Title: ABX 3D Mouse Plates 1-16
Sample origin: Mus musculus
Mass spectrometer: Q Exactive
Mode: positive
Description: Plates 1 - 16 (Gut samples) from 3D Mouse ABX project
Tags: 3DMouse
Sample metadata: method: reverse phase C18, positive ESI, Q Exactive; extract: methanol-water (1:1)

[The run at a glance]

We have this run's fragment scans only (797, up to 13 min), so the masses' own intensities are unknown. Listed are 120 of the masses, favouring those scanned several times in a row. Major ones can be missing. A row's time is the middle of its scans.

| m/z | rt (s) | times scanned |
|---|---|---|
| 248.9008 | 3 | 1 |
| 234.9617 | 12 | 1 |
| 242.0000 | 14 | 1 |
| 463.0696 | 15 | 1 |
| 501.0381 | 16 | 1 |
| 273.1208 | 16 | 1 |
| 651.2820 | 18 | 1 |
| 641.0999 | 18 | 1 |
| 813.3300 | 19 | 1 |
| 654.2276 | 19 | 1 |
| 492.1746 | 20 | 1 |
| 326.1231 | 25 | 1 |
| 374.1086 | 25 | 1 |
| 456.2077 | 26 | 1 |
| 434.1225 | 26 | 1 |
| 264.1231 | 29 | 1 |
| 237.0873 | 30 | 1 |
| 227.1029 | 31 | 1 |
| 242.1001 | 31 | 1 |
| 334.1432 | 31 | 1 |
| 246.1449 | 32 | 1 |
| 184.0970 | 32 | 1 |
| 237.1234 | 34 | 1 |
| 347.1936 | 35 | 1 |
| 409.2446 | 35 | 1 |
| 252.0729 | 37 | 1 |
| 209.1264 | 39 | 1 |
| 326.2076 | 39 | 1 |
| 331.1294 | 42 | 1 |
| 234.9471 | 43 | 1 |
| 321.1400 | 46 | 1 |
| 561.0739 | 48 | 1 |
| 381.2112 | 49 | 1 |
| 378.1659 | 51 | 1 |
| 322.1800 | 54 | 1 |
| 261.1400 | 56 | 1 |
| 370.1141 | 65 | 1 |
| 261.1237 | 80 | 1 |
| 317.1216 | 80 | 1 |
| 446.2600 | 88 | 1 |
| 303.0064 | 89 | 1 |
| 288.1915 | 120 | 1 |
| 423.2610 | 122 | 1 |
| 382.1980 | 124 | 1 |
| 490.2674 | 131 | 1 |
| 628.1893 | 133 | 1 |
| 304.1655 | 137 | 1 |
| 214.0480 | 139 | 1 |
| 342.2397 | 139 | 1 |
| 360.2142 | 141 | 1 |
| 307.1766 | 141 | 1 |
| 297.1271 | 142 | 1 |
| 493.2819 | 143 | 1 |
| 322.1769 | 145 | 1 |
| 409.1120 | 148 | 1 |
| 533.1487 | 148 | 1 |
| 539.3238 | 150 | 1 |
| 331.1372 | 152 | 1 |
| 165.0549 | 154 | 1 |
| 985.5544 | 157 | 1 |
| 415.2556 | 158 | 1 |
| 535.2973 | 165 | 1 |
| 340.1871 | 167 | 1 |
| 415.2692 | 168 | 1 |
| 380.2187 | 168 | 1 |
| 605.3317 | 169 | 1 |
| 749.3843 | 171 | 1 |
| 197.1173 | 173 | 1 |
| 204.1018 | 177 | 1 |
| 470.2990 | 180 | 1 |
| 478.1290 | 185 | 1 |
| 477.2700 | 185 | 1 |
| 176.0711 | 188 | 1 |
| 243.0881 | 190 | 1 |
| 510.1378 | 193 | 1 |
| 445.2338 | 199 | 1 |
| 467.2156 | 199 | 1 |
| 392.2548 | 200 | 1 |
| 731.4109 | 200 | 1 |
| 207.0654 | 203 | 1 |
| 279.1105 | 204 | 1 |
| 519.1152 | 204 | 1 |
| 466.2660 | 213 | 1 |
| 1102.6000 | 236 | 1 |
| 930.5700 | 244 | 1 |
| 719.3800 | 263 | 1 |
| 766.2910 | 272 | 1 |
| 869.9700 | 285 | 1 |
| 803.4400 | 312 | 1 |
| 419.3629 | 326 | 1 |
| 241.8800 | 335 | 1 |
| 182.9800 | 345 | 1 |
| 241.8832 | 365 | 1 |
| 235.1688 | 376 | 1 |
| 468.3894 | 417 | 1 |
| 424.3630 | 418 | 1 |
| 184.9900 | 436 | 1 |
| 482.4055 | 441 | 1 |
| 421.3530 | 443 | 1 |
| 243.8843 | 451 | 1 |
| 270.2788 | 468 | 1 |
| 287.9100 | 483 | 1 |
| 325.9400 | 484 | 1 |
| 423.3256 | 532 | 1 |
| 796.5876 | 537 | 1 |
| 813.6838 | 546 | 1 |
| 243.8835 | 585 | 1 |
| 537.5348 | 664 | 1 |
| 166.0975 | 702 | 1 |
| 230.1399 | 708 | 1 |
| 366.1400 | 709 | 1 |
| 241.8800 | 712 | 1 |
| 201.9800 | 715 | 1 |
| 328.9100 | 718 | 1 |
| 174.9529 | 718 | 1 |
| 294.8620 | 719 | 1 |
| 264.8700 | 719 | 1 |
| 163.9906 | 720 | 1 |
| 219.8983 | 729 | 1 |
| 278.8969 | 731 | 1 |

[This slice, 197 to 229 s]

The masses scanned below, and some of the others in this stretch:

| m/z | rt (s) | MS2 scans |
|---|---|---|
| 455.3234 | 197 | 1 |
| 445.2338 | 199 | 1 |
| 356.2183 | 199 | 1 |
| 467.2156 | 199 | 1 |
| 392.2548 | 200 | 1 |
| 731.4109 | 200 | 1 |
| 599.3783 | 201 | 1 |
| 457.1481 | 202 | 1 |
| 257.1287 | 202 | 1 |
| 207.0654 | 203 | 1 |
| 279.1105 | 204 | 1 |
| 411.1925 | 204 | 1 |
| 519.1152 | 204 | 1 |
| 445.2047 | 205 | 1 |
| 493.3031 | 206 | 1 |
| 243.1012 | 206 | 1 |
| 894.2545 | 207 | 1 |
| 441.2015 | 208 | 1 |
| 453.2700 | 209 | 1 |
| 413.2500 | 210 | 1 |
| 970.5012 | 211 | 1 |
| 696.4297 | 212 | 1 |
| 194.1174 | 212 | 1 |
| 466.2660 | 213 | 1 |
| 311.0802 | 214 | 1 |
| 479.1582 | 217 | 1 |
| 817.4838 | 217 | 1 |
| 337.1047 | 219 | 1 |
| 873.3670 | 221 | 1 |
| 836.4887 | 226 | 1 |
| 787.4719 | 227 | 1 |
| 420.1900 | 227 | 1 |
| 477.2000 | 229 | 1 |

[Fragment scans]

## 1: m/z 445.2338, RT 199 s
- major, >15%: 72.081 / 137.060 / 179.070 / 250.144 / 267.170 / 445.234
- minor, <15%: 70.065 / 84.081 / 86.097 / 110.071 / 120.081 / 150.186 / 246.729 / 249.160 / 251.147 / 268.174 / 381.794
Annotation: [M+H]+ of C24H32N2O6; best candidate, uncertain: JBIR-94, COc1cc(CCC(=O)NCCCCNC(=O)CCc2ccc(O)c(OC)c2)ccc1O. Estimated probability 0.70.
Possible structures for C24H32N2O6 [M+H]+ (probability):
JBIR-94, COc1cc(CCC(=O)NCCCCNC(=O)CCc2ccc(O)c(OC)c2)ccc1O 70%
something else 30%
Peak assignments:
445.234 C24H33N2O6+ precursor
267.170 C14H23N2O3+
250.144 C14H20NO3+
179.070 C10H11O3+
137.060 C8H9O2+
86.097 C5H12N+
72.081 C4H10N+
70.065 C4H8N+

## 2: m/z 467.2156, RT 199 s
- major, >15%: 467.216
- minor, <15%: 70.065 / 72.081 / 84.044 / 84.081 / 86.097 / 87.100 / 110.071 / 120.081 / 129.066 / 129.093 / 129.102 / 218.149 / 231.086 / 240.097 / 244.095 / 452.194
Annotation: Appears at about the same time as scan 1, and together they fit one molecule, C24H32N2O6, as [M+H]+ there and [M+Na]+ here. [M+Na]+ of C24H32N2O6; best candidate, uncertain: JBIR-94, COc1cc(CCC(=O)NCCCCNC(=O)CCc2ccc(O)c(OC)c2)ccc1O. Estimated probability 0.56. Class: Phenols. Another ion of the same compound would help confirm this.
Peak assignments:
467.216 C24H32N2NaO6+ precursor
452.194 C23H29N2NaO6+•
244.095 C12H15NNaO3+
231.086 C10H15O6+
129.102 C6H13N2O+
129.066 C5H9N2O2+
120.081 C8H10N+
86.097 C5H12N+
84.081 C5H10N+
84.044 C4H6NO+
72.081 C4H10N+
70.065 C4H8N+

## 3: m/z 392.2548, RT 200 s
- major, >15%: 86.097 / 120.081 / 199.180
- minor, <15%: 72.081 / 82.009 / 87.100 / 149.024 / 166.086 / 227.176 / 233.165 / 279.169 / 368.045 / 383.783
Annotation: [M+H]+ of C21H33N3O4; a weak lead is Leu-Leu-Phe, CC(C)CC(N)C(=O)NC(CC(C)C)C(=O)NC(Cc1ccccc1)C(=O)O or something close to it. Estimated probability 0.52.
Possible structures for C21H33N3O4 [M+H]+ (probability):
Leu-Leu-Phe, CC(C)CC(N)C(=O)NC(CC(C)C)C(=O)NC(Cc1ccccc1)C(=O)O 21%
Ile-Leu-Phe, CCC(C)C(N)C(=O)NC(CC(C)C)C(=O)NC(Cc1ccccc1)C(=O)O 5%
Leu-Ile-Phe, CCC(C)C(NC(=O)C(N)CC(C)C)C(=O)NC(Cc1ccccc1)C(=O)O 5%
Ile-Ile-Phe, CCC(C)C(N)C(=O)NC(C(=O)NC(Cc1ccccc1)C(=O)O)C(C)CC 4%
something else 65%
Peak assignments:
233.165 C14H21N2O+
227.176 C12H23N2O2+
199.180 C11H23N2O+
120.081 C8H10N+
86.097 C5H12N+

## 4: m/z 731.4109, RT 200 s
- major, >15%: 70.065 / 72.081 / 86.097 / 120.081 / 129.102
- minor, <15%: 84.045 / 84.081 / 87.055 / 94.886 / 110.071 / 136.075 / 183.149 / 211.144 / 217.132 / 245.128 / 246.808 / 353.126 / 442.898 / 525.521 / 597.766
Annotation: [M+H]+ of C35H54N8O9; a weak lead is CC(C)CC(N)C(=O)N1CCCC1C(=O)NC(Cc1ccccc1)C(=O)NC(CC(N)=O)C(=O)NC(CCC(N)=O)C(=O)NC(CC(C)C)C(=O)O or something close to it. Estimated probability 0.52. Class: Polypeptides.
Possible structures for C35H54N8O9 [M+H]+ (probability):
CC(C)CC(N)C(=O)N1CCCC1C(=O)NC(Cc1ccccc1)C(=O)NC(CC(N)=O)C(=O)NC(CCC(N)=O)C(=O)NC(CC(C)C)C(=O)O 27%
something else 73%
Peak assignments:
245.128 C14H17N2O2+
211.144 C11H19N2O2+
183.149 C10H19N2O+
136.075 C8H10NO+
129.102 C6H13N2O+
120.081 C8H10N+
110.071 C5H8N3+
87.055 C3H7N2O+
86.097 C5H12N+
84.081 C5H10N+
84.045 C4H6NO+
72.081 C4H10N+
70.065 C4H8N+

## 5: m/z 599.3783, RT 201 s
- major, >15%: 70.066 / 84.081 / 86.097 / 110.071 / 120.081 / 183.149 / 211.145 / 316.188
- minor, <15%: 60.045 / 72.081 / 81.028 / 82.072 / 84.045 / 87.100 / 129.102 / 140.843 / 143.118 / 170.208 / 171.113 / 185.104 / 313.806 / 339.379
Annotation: Best ion formula, uncertain: C28H51N6O8+. Another ion of the same compound would help confirm this. Estimated probability 0.60.
Peak assignments:
316.188 C14H26N3O5+
211.145 C11H19N2O2+
185.104 C7H13N4O2+
183.149 C10H19N2O+
171.113 C8H15N2O2+
143.118 C7H15N2O+
129.102 C6H13N2O+
120.081 C8H10N+
110.071 C5H8N3+
86.097 C5H12N+
84.081 C5H10N+
84.045 C4H6NO+
72.081 C4H10N+
70.066 C4H8N+
60.045 C2H6NO+

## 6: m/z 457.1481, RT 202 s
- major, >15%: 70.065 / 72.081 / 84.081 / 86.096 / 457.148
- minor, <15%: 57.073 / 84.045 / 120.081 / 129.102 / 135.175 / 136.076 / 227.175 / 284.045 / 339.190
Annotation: Small ions: 129.102 C6H13N2O+, 120.081 C8H10N+, 86.096 C5H12N+, 84.081 C5H10N+, 84.045 C4H6NO+, 72.081 C4H10N+, 70.065 C4H8N+. Possible markers: 86.096 (leucine or isoleucine immonium), 84.081 (lysine or pipecolate immonium), 70.065 (proline immonium).

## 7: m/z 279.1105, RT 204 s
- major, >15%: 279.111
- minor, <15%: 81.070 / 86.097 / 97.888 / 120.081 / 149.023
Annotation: Likely formula C15H16N2O2 ([M+Na]+, ion C15H16N2NaO2+). Another ion of the same compound would help confirm this. Estimated probability 0.79.
Peak assignments:
279.111 C15H16N2NaO2+ precursor
120.081 C8H10N+
86.097 C5H12N+
81.070 C6H9+

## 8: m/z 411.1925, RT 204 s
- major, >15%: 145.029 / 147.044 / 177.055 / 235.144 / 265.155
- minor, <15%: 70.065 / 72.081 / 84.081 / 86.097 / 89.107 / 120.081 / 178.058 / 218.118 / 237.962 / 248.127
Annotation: [M+H]+ of C23H26N2O5, probably COc1cc(C=CC(=O)NCCCCNC(=O)C=Cc2ccc(O)cc2)ccc1O. Estimated probability 0.72.
Possible structures for C23H26N2O5 [M+H]+ (probability):
COc1cc(C=CC(=O)NCCCCNC(=O)C=Cc2ccc(O)cc2)ccc1O 72%
Coumaroyl feruloylputrescine, COc1cc(C=CC(=O)N(CCCCN)C(=O)C=Cc2ccc(O)cc2)ccc1O 4%
something else 24%
Peak assignments:
265.155 C14H21N2O3+
235.144 C13H19N2O2+ (piece *NCCCCNC(=O)C=Cc1ccc(O)cc1)
218.118 C13H16NO2+ (piece *CCCCNC(=O)C=Cc1ccc(O)cc1)
177.055 C10H9O3+ feruloyl acylium
147.044 C9H7O2+ coumaroyl acylium
145.029 C9H5O2+
89.107 C4H13N2+
86.097 C5H12N+
72.081 C4H10N+

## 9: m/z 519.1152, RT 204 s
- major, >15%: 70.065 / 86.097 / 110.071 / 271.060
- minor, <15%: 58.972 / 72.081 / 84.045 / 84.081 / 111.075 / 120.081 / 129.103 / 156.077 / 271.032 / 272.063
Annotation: Small ions: 110.071 C5H8N3+, 86.097 C5H12N+, 84.045 C4H6NO+, 72.081 C4H10N+, 70.065 C4H8N+. Possible markers: 110.071 (histidine immonium), 86.097 (leucine or isoleucine immonium), 70.065 (proline immonium).

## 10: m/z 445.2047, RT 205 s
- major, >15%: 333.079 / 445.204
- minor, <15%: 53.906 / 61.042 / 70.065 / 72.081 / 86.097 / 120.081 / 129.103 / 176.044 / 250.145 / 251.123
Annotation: Small ions: 129.103 C6H13N2O+, 120.081 C8H10N+, 86.097 C5H12N+, 72.081 C4H10N+, 70.065 C4H8N+. Possible markers: 120.081 (phenylalanine immonium), 86.097 (leucine or isoleucine immonium), 70.065 (proline immonium).

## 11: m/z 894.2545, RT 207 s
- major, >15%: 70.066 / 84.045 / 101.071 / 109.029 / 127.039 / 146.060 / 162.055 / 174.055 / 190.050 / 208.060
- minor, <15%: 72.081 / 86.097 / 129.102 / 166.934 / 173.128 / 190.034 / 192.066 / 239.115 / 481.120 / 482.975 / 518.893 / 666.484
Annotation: Small ions: 129.102 C6H13N2O+, 127.039 C6H7O3+, 109.029 C6H5O2+, 101.071 C4H9N2O+, 86.097 C5H12N+, 84.045 C4H6NO+, 72.081 C4H10N+, 70.066 C4H8N+. Possible markers: 84.045 (glutamate or glutamine fragment), 70.066 (proline immonium).

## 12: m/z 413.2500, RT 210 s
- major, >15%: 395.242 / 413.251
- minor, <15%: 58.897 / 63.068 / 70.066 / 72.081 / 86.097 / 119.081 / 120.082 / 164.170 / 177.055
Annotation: Small ions: 120.082 C8H10N+, 86.097 C5H12N+, 72.081 C4H10N+, 70.066 C4H8N+. Possible markers: 120.082 (phenylalanine immonium), 86.097 (leucine or isoleucine immonium), 70.066 (proline immonium).

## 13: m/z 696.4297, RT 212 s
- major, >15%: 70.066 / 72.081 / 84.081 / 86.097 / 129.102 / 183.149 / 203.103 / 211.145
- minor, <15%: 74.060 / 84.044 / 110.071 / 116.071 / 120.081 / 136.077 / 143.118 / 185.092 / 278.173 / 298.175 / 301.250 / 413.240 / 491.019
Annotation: Small ions: 120.081 C8H10N+, 116.071 C5H10NO2+, 110.071 C5H8N3+, 86.097 C5H12N+, 84.081 C5H10N+, 84.044 C4H6NO+, 74.060 C3H8NO+, 72.081 C4H10N+, 70.066 C4H8N+. Possible markers: 86.097 (leucine or isoleucine immonium), 84.081 (lysine or pipecolate immonium), 70.066 (proline immonium).

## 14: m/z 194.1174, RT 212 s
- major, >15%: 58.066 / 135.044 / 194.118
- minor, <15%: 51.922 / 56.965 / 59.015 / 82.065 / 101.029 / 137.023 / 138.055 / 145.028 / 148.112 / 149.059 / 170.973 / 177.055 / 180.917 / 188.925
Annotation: [M]+ of C11H16NO2; best candidate, uncertain: (4-carboxyphenyl)methyl-trimethylazanium, C[N+](C)(C)Cc1ccc(C(=O)O)cc1. Estimated probability 0.55.
Possible structures for C11H16NO2 [M]+ (probability):
(4-carboxyphenyl)methyl-trimethylazanium, C[N+](C)(C)Cc1ccc(C(=O)O)cc1 55%
(3-carboxyphenyl)methyl-trimethylazanium, C[N+](C)(C)Cc1cccc(C(=O)O)c1 6%
something else 39%
Peak assignments:
194.118 C11H16NO2+ precursor
148.112 C10H14N+ loss of CH2O2
138.055 C7H8NO2+ loss of C4H8
135.044 C8H7O2+ loss of C3H9N
58.066 C3H8N+

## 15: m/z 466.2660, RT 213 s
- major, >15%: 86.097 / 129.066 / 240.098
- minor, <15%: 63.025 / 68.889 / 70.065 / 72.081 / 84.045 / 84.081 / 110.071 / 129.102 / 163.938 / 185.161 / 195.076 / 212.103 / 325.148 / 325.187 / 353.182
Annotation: Small ions: 129.066 C5H9N2O2+, 86.097 C5H12N+, 84.045 C4H6NO+, 72.081 C4H10N+. Possible markers: 86.097 (leucine or isoleucine immonium). Tentative formulas, best first: C22H36N5O6+ 0.20.

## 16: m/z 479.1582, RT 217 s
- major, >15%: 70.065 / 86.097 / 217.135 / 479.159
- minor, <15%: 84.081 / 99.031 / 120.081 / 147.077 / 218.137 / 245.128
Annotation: [M+K]+ of C24H28N2O6; best candidate, uncertain: Diferuloyl putrescine, COc1cc(C=CC(=O)NCCCCNC(=O)C=Cc2ccc(O)c(OC)c2)ccc1O. Another ion of the same compound would help confirm this. Estimated probability 0.66.
Peak assignments:
479.159 C24H28KN2O6+ precursor
217.135 C13H22K+
147.077 C5H11N2O3+
120.081 C8H10N+
99.031 C2H8KN2+
86.097 C5H12N+
84.081 C5H10N+
70.065 C4H8N+

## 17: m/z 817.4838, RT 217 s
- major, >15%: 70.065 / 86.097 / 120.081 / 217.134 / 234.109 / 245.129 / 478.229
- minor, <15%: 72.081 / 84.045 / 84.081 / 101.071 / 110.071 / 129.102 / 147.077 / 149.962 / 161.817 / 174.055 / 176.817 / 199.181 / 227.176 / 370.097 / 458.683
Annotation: Best ion formula, uncertain: C40H65N8O10+. Estimated probability 0.66.
Peak assignments:
478.229 C22H32N5O7+
245.129 C14H17N2O2+
227.176 C12H23N2O2+
217.134 C13H17N2O+
199.181 C11H23N2O+
174.055 C10H8NO2+
147.077 C5H11N2O3+
129.102 C6H13N2O+
120.081 C8H10N+
110.071 C5H8N3+
101.071 C4H9N2O+
86.097 C5H12N+
84.081 C5H10N+
84.045 C4H6NO+
72.081 C4H10N+
70.065 C4H8N+

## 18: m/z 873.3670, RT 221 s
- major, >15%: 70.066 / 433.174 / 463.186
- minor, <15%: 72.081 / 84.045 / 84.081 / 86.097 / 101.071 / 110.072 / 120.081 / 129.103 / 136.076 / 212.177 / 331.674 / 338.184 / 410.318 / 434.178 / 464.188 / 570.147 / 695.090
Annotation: Small ions: 129.103 C6H13N2O+, 110.072 C5H8N3+, 101.071 C4H9N2O+, 86.097 C5H12N+, 84.081 C5H10N+, 84.045 C4H6NO+, 70.066 C4H8N+. Possible markers: 70.066 (proline immonium).

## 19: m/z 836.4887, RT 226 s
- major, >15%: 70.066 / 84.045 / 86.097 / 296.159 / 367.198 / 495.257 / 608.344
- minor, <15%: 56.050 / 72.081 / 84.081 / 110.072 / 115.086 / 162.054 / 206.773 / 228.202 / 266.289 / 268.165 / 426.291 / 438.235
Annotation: Small ions: 115.086 C5H11N2O+, 86.097 C5H12N+, 84.081 C5H10N+, 84.045 C4H6NO+, 72.081 C4H10N+, 70.066 C4H8N+, 56.050 C3H6N+. Possible markers: 86.097 (leucine or isoleucine immonium), 84.045 (glutamate or glutamine fragment), 70.066 (proline immonium).

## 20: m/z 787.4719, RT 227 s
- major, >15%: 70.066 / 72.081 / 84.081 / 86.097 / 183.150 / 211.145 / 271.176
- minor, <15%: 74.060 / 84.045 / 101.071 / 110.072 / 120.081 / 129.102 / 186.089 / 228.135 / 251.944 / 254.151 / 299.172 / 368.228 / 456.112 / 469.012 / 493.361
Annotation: Likely formula C39H62N8O9 ([M+H]+, ion C39H63N8O9+). This scan alone may not settle the call. Estimated probability 0.88.
Peak assignments:
271.176 C12H23N4O3+
254.151 C12H20N3O3+
228.135 C10H18N3O3+
211.145 C11H19N2O2+
183.150 C10H19N2O+
129.102 C6H13N2O+
120.081 C8H10N+
110.072 C5H8N3+
101.071 C4H9N2O+
86.097 C5H12N+
84.081 C5H10N+
84.045 C4H6NO+
74.060 C3H8NO+
72.081 C4H10N+
70.066 C4H8N+

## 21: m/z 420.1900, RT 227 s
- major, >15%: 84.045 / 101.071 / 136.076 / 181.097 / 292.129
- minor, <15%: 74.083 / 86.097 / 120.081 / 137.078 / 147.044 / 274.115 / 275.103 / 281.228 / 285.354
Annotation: Best ion formula, uncertain: C19H26N5O6+. Estimated probability 0.60.
Peak assignments:
292.129 C14H18N3O4+
275.103 C14H15N2O4+
181.097 C9H13N2O2+
147.044 C9H7O2+
136.076 C8H10NO+
120.081 C8H10N+
101.071 C4H9N2O+
86.097 C5H12N+
84.045 C4H6NO+

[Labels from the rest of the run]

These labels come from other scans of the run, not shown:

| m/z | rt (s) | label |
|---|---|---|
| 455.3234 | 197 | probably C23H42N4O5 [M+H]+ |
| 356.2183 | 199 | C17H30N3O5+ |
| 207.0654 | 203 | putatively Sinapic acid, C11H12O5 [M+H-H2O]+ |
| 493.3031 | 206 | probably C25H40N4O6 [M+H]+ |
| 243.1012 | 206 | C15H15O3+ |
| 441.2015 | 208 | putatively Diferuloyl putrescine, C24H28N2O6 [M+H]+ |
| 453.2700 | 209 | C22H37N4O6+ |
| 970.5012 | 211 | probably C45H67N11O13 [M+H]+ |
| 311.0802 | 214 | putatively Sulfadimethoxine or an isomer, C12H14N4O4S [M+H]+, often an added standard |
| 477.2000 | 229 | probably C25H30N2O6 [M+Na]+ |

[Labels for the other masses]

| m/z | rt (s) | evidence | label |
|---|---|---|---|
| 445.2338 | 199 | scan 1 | tentatively JBIR-94, C24H32N2O6 [M+H]+ |
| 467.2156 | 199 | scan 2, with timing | probably [M+Na]+ of the molecule that gives 445.2338 (tentatively JBIR-94) |
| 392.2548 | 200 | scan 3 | tentatively Leu-Leu-Phe or an isomer, C21H33N3O4 [M+H]+ |
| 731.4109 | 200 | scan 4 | tentatively CC(C)CC(N)C(=O)N1CCCC1C(=O)NC(Cc1ccccc1)C(=O)NC(CC(N)=O)C(=O)NC(CCC(N)=O)C(=O)NC(CC(C)C)C(=O)O or an isomer, C35H54N8O9 [M+H]+ |
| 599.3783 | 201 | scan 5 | tentatively C28H51N6O8+ |
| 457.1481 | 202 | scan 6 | unassigned |
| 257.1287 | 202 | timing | probably [M+H]+ of the molecule that gives 279.1105 (C15H16N2O2) |
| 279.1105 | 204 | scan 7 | probably C15H16N2O2 [M+Na]+ |
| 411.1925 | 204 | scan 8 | likely COc1cc(C=CC(=O)NCCCCNC(=O)C=Cc2ccc(O)cc2)ccc1O, C23H26N2O5 [M+H]+ |
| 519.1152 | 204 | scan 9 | unassigned |
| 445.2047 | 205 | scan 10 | unassigned |
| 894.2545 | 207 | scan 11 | unassigned |
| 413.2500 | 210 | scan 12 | unassigned |
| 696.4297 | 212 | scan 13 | unassigned |
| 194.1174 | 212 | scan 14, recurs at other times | tentatively (4-carboxyphenyl)methyl-trimethylazanium, C11H16NO2 [M]+, usually a lab contaminant (perhaps background, or a peak's tail) |
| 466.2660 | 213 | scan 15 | unassigned |
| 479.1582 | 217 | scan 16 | tentatively Diferuloyl putrescine, C24H28N2O6 [M+K]+ |
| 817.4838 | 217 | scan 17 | tentatively C40H65N8O10+ |
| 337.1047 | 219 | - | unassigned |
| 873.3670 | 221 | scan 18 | unassigned |
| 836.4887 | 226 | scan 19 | unassigned |
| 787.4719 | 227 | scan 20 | probably C39H62N8O9 [M+H]+ |
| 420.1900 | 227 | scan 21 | tentatively C19H26N5O6+ |

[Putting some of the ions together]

- At 199 s, 2 masses probably come from one molecule, tentatively JBIR-94 (C24H32N2O6): 445.2338 [M+H]+ and 467.2156 [M+Na]+.
- At 204 s, 2 masses probably come from one molecule, C15H16N2O2: 279.1105 [M+Na]+ and 257.1287 [M+H]+.